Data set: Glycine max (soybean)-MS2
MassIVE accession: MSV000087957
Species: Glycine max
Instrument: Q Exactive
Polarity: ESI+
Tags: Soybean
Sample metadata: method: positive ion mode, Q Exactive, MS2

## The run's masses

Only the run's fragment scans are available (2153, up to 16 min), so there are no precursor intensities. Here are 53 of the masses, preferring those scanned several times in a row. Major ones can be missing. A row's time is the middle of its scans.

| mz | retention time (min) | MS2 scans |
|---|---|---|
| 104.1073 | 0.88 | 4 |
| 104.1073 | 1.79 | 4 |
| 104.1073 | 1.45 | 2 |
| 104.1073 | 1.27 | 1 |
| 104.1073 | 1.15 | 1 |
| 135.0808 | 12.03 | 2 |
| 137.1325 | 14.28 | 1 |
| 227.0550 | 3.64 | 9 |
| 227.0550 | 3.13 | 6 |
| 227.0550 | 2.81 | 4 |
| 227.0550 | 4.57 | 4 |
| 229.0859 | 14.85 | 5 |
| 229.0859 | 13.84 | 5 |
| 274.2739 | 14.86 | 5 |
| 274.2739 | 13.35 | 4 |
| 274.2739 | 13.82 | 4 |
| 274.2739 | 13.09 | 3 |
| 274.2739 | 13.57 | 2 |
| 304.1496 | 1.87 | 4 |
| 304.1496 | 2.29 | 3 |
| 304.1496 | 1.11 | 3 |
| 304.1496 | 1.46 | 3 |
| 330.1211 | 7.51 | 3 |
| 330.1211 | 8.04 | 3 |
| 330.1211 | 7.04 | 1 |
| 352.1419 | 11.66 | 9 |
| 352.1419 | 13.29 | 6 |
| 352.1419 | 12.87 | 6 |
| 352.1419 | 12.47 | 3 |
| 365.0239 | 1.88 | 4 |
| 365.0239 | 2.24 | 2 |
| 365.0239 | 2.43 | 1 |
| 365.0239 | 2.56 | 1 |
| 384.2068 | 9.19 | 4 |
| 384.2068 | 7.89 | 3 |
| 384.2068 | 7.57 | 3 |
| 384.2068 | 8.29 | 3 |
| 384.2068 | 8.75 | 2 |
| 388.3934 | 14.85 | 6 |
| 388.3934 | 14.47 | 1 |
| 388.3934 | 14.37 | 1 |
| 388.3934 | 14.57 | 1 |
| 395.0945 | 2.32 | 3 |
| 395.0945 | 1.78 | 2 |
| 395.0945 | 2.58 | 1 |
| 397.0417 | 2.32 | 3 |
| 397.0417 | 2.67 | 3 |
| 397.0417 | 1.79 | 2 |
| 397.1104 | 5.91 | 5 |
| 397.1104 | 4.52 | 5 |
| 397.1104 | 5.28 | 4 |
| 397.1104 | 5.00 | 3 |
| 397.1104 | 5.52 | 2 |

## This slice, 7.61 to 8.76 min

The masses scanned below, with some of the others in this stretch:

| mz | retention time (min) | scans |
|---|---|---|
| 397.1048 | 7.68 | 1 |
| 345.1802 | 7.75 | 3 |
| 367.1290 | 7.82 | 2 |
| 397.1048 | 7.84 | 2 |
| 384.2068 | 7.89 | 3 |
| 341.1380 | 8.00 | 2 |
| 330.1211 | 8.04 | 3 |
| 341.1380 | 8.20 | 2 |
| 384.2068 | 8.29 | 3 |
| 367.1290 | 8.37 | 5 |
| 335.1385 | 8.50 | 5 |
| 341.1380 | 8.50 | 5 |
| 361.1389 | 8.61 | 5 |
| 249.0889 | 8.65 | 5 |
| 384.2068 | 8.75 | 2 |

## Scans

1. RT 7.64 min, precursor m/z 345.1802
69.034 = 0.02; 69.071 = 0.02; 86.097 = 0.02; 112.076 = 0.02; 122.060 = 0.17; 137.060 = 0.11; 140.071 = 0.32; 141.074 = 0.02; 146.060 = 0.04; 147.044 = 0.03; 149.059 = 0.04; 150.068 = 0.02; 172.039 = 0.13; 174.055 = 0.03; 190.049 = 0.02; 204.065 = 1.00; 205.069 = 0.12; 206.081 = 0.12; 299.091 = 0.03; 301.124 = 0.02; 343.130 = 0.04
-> Ion formula probably C19H25N2O4+. This spectrum alone may not be enough to confirm it.
Annotated peaks: 122.060 = C7H8NO+ | 137.060 = C8H9O2+ | 140.071 = C7H10NO2+ | 149.059 = C9H9O2+ | 172.039 = C10H6NO2+ | 204.065 = C11H10NO3+ | 206.081 = C11H12NO3+

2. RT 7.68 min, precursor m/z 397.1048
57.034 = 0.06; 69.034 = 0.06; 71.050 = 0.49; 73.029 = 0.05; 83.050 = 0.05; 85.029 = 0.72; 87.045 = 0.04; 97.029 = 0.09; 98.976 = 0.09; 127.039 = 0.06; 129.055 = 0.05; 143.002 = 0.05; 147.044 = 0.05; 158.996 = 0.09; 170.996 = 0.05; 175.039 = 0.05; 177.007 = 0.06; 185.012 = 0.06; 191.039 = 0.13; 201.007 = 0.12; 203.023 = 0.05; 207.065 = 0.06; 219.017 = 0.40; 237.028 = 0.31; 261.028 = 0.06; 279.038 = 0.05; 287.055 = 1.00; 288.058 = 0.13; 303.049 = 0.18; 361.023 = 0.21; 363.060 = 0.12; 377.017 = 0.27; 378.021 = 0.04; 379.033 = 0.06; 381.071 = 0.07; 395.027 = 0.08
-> Likely metal adduct ion.

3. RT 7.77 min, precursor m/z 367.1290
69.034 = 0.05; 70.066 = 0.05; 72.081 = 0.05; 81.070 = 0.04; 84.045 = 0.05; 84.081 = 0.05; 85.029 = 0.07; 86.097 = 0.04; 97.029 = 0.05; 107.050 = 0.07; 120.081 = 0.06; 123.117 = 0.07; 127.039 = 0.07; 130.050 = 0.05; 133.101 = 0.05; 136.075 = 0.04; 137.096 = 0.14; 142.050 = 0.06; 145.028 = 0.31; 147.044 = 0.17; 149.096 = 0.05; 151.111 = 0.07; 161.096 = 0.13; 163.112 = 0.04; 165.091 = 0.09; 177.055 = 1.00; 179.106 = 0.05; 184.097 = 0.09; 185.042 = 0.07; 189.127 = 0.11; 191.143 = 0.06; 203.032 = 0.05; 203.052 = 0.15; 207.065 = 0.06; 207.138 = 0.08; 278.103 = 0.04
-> Ion formula probably C20H19N2O5+.
Annotated peaks: 69.034 = C4H5O+ | 70.066 = C4H8N+ | 72.081 = C4H10N+ | 81.070 = C6H9+ | 84.045 = C4H6NO+ | 84.081 = C5H10N+ | 85.029 = C4H5O2+ | 97.029 = C5H5O2+ | 107.050 = C7H7O+ | 120.081 = C8H10N+ | 127.039 = C6H7O3+ | 130.050 = C5H8NO3+ | 133.101 = C10H13+ | 136.075 = C8H10NO+ | 137.096 = C9H13O+ | 142.050 = C6H8NO3+ | 145.028 = C9H5O2+ | 147.044 = C9H7O2+ | 149.096 = C10H13O+ | 161.096 = C11H13O+ | 165.091 = C10H13O2+ | 177.055 = C10H9O3+ | 207.065 = C11H11O4+ | 278.103 = C14H16NO5+

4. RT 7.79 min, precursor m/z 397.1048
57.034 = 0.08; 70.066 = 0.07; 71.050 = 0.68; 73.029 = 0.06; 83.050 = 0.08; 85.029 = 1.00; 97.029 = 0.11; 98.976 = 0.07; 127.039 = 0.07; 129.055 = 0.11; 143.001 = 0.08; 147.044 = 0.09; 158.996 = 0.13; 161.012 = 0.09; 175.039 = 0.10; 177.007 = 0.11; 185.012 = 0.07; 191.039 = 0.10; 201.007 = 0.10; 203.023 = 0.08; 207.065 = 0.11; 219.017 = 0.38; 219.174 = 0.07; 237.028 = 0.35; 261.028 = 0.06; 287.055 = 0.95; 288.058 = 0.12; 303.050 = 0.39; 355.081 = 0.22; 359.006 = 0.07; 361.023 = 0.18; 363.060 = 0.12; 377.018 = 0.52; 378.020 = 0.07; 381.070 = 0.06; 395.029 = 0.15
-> Likely metal adduct ion.

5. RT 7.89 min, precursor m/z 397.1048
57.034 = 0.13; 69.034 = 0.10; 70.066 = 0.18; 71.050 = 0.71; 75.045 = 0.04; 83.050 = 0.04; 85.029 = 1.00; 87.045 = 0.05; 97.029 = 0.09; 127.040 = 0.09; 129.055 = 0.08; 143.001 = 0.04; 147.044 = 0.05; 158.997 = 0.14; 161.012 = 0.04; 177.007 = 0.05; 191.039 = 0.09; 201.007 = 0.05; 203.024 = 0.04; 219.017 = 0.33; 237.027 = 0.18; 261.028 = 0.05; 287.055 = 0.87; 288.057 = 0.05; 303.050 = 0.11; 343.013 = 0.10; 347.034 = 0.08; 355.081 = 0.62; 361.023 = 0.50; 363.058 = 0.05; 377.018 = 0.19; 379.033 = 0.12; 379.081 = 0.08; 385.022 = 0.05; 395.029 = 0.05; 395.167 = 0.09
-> Likely metal adduct ion.

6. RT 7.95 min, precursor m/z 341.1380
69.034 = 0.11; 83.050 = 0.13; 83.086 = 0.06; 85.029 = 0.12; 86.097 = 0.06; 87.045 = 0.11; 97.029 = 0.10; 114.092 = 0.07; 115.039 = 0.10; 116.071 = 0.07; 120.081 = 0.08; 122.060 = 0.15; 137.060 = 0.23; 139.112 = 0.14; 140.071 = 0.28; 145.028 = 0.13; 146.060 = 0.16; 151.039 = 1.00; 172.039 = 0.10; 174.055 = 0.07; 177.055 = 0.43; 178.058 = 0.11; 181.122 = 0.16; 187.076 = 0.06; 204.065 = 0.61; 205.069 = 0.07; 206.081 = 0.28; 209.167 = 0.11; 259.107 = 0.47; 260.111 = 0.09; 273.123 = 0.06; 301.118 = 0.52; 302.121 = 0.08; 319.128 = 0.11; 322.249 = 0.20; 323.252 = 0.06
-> Ion formula probably C20H21O5+. This scan alone may not settle the call. Much of the strong signal is not assigned to this ion.

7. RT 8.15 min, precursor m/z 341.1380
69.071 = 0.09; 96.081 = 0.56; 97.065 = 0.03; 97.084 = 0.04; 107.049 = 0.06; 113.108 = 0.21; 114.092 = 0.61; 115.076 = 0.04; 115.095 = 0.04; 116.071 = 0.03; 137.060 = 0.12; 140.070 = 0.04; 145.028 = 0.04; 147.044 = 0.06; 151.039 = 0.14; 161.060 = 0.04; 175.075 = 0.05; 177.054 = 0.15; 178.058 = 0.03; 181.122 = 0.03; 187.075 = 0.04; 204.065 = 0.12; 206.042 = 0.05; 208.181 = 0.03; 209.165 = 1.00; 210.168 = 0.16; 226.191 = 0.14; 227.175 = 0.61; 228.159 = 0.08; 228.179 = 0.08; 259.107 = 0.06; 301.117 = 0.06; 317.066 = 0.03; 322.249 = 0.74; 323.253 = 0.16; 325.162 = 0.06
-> Ion formula probably C20H21O5+. This scan alone may not settle the call. Much of the strong signal is not assigned to this ion.

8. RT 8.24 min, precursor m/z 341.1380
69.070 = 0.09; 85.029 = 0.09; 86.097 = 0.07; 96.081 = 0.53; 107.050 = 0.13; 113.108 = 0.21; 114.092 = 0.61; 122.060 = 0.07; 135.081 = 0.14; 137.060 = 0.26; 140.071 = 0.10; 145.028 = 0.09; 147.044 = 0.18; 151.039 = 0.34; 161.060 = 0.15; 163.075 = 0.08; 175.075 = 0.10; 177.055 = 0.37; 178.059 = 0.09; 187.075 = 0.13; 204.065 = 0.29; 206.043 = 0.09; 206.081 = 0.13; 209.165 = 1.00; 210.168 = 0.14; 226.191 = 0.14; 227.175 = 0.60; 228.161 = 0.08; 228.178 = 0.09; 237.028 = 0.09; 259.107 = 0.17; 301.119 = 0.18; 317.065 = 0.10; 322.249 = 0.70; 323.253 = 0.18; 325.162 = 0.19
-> Ion formula probably C20H21O5+. This scan alone may not settle the call. Much of the strong signal is not assigned to this ion.

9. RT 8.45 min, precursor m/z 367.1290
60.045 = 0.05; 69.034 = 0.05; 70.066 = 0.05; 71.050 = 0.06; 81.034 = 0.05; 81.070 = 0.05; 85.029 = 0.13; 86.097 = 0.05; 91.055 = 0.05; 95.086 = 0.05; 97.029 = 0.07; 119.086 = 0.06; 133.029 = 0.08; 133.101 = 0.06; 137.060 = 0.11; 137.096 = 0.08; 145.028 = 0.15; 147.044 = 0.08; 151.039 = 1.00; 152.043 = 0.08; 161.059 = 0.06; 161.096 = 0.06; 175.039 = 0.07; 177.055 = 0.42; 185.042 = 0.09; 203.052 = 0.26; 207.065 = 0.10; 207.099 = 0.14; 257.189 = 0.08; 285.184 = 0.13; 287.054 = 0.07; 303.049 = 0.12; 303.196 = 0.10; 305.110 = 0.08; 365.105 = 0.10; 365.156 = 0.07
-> Ion formula probably C20H19N2O5+.
Annotated peaks: 60.045 = C2H6NO+ | 69.034 = C4H5O+ | 70.066 = C4H8N+ | 71.050 = C4H7O+ | 81.034 = C5H5O+ | 81.070 = C6H9+ | 85.029 = C4H5O2+ | 91.055 = C7H7+ | 95.086 = C7H11+ | 97.029 = C5H5O2+ | 119.086 = C9H11+ | 133.029 = C8H5O2+ | 133.101 = C10H13+ | 137.060 = C8H9O2+ | 137.096 = C9H13O+ | 145.028 = C9H5O2+ | 147.044 = C9H7O2+ | 151.039 = C8H7O3+ | 161.059 = C10H9O2+ | 161.096 = C11H13O+ | 175.039 = C10H7O3+ | 177.055 = C10H9O3+ | 207.065 = C11H11O4+

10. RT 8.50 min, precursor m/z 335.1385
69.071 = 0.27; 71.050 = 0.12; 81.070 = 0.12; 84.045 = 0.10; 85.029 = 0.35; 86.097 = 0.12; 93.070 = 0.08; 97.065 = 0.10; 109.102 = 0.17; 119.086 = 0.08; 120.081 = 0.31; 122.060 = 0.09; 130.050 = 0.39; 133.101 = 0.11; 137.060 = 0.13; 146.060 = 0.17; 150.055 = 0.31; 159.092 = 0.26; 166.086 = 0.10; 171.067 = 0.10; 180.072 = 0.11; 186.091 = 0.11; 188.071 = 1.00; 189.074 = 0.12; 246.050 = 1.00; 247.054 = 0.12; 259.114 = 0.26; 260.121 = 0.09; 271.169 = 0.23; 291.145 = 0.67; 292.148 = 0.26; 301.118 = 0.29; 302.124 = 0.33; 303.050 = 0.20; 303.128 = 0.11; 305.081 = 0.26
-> Likely calcium adduct ion: CaC14H26NO4Na+.

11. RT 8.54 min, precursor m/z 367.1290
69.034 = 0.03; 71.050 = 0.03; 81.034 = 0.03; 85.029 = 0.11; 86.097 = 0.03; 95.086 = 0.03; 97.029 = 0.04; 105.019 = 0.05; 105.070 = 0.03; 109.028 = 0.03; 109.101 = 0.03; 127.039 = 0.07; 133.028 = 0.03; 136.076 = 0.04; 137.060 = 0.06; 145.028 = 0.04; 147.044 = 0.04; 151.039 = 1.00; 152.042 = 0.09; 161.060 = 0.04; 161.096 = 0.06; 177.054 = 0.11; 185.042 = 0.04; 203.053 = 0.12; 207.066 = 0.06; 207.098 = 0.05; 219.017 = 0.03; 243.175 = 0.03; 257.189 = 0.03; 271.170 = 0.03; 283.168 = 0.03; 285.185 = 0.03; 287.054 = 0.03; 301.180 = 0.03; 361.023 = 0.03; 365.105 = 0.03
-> Ion formula probably C20H19N2O5+.
Annotated peaks: 85.029 = C4H5O2+ | 105.019 = C3H5O4+ | 127.039 = C6H7O3+ | 136.076 = C8H10NO+ | 137.060 = C8H9O2+ | 151.039 = C8H7O3+ | 161.096 = C11H13O+ | 177.054 = C10H9O3+ | 207.066 = C11H11O4+

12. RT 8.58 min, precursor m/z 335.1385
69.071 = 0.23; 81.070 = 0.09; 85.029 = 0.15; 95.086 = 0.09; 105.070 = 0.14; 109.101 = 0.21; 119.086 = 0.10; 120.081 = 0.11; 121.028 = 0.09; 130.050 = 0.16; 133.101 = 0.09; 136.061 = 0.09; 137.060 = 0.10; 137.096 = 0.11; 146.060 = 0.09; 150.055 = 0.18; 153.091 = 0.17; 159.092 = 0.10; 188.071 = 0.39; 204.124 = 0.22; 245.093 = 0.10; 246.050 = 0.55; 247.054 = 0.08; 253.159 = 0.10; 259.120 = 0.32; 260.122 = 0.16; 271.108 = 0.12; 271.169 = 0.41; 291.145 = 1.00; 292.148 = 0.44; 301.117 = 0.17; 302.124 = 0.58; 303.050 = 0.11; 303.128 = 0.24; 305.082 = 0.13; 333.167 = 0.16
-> Likely calcium adduct ion: CaC14H26NO4Na+.

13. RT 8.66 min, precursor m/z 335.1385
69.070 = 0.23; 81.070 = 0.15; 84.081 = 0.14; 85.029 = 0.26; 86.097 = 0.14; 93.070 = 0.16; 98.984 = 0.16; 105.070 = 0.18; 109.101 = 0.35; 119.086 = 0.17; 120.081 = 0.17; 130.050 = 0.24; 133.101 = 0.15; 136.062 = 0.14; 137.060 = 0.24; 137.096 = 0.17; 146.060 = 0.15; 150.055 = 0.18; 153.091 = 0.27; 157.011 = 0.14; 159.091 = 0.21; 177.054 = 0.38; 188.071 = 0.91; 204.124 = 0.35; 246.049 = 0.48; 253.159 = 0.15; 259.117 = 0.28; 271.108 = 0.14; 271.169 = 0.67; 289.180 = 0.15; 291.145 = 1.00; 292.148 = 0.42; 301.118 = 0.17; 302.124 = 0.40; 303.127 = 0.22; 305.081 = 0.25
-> Likely calcium adduct ion: CaC14H26NO4Na+.

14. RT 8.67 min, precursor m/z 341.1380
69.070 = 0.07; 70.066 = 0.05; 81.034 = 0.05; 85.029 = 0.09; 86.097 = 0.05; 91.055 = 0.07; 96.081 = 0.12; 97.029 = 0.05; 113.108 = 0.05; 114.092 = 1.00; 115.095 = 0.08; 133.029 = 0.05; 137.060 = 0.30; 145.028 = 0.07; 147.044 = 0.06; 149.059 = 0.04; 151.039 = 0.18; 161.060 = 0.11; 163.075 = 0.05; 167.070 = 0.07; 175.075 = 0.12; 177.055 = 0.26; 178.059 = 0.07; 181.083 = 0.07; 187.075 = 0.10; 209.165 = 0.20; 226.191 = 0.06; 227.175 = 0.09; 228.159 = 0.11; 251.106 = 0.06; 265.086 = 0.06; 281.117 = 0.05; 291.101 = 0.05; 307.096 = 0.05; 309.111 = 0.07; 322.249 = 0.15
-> Ion formula C20H21O5+; adduct and structure open. This scan alone may not settle the call. Much of the strong signal is not assigned to this ion.

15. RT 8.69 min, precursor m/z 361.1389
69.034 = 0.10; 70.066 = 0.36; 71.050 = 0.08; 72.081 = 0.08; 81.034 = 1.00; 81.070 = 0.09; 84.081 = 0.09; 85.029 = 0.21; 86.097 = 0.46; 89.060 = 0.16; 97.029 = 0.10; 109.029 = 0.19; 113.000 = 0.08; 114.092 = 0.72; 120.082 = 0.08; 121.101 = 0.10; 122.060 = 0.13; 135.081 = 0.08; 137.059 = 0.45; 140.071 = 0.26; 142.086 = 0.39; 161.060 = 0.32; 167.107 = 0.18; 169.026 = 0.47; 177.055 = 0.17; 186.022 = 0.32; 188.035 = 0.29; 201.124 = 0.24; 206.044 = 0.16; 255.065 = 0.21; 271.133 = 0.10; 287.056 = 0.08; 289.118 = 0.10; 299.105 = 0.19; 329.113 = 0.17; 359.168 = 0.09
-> Ion formula probably C18H21N2O6+. This spectrum alone may not be enough to confirm it.
Annotated peaks: 69.034 = C4H5O+ | 70.066 = C4H8N+ | 71.050 = C4H7O+ | 72.081 = C4H10N+ | 81.034 = C5H5O+ | 81.070 = C6H9+ | 84.081 = C5H10N+ | 85.029 = C4H5O2+ | 86.097 = C5H12N+ | 89.060 = C4H9O2+ | 97.029 = C5H5O2+ | 109.029 = C6H5O2+ | 114.092 = C6H12NO+ | 121.101 = C9H13+ | 122.060 = C7H8NO+ | 135.081 = C9H11O+ | 137.059 = C8H9O2+ | 140.071 = C7H10NO2+ | 142.086 = C7H12NO2+ | 161.060 = C10H9O2+ | 167.107 = C10H15O2+ | 177.055 = C10H9O3+ | 188.035 = C10H6NO3+ | 206.044 = C10H8NO4+ | 255.065 = C15H11O4+ | 271.133 = C17H19O3+ | 287.056 = C15H11O6+ | 289.118 = C15H17N2O4+ | 329.113 = C17H17N2O5+

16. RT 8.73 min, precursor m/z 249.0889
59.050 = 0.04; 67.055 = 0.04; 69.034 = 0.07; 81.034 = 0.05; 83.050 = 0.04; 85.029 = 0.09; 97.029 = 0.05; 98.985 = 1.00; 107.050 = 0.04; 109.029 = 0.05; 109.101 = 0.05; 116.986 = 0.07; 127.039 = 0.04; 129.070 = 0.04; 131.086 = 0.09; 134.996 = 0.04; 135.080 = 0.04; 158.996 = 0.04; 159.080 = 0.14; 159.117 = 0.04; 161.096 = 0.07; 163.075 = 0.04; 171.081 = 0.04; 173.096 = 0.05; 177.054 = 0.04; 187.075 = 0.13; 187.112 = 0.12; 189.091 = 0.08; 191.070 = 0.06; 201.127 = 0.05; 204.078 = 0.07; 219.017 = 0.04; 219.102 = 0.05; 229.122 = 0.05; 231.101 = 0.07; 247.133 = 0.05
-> Ion formula probably C12H13N2O4+. This spectrum alone may not be enough to confirm it. Much of the strong signal is not assigned to this ion.

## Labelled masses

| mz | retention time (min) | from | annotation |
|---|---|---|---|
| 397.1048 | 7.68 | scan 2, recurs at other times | probably a metal adduct ion (perhaps background, or a peak's tail) |
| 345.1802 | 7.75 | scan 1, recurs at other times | tentatively C19H25N2O4+ (perhaps background, or a peak's tail) |
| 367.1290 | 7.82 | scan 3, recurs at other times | tentatively C20H19N2O5+ (perhaps background, or a peak's tail) |
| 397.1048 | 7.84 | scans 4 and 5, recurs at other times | probably a metal adduct ion (perhaps background, or a peak's tail) |
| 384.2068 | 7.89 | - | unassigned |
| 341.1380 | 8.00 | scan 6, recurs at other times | tentatively C20H21O5+ (the spectrum may be mixed) (perhaps background, or a peak's tail) |
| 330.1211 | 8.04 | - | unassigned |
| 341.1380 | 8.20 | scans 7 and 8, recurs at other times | tentatively C20H21O5+ (the spectrum may be mixed) (perhaps background, or a peak's tail) |
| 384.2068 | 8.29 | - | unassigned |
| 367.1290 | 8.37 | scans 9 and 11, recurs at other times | tentatively C20H19N2O5+ (perhaps background, or a peak's tail) |
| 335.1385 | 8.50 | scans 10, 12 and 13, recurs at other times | probably a calcium adduct ion (perhaps background, or a peak's tail) |
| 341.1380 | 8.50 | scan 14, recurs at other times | probably C20H21O5+ (the spectrum may be mixed) (perhaps background, or a peak's tail) |
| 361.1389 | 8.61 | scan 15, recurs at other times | tentatively C18H21N2O6+ (perhaps background, or a peak's tail) |
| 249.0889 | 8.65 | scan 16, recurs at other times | tentatively C12H13N2O4+ (the spectrum may be mixed) (perhaps background, or a peak's tail) |
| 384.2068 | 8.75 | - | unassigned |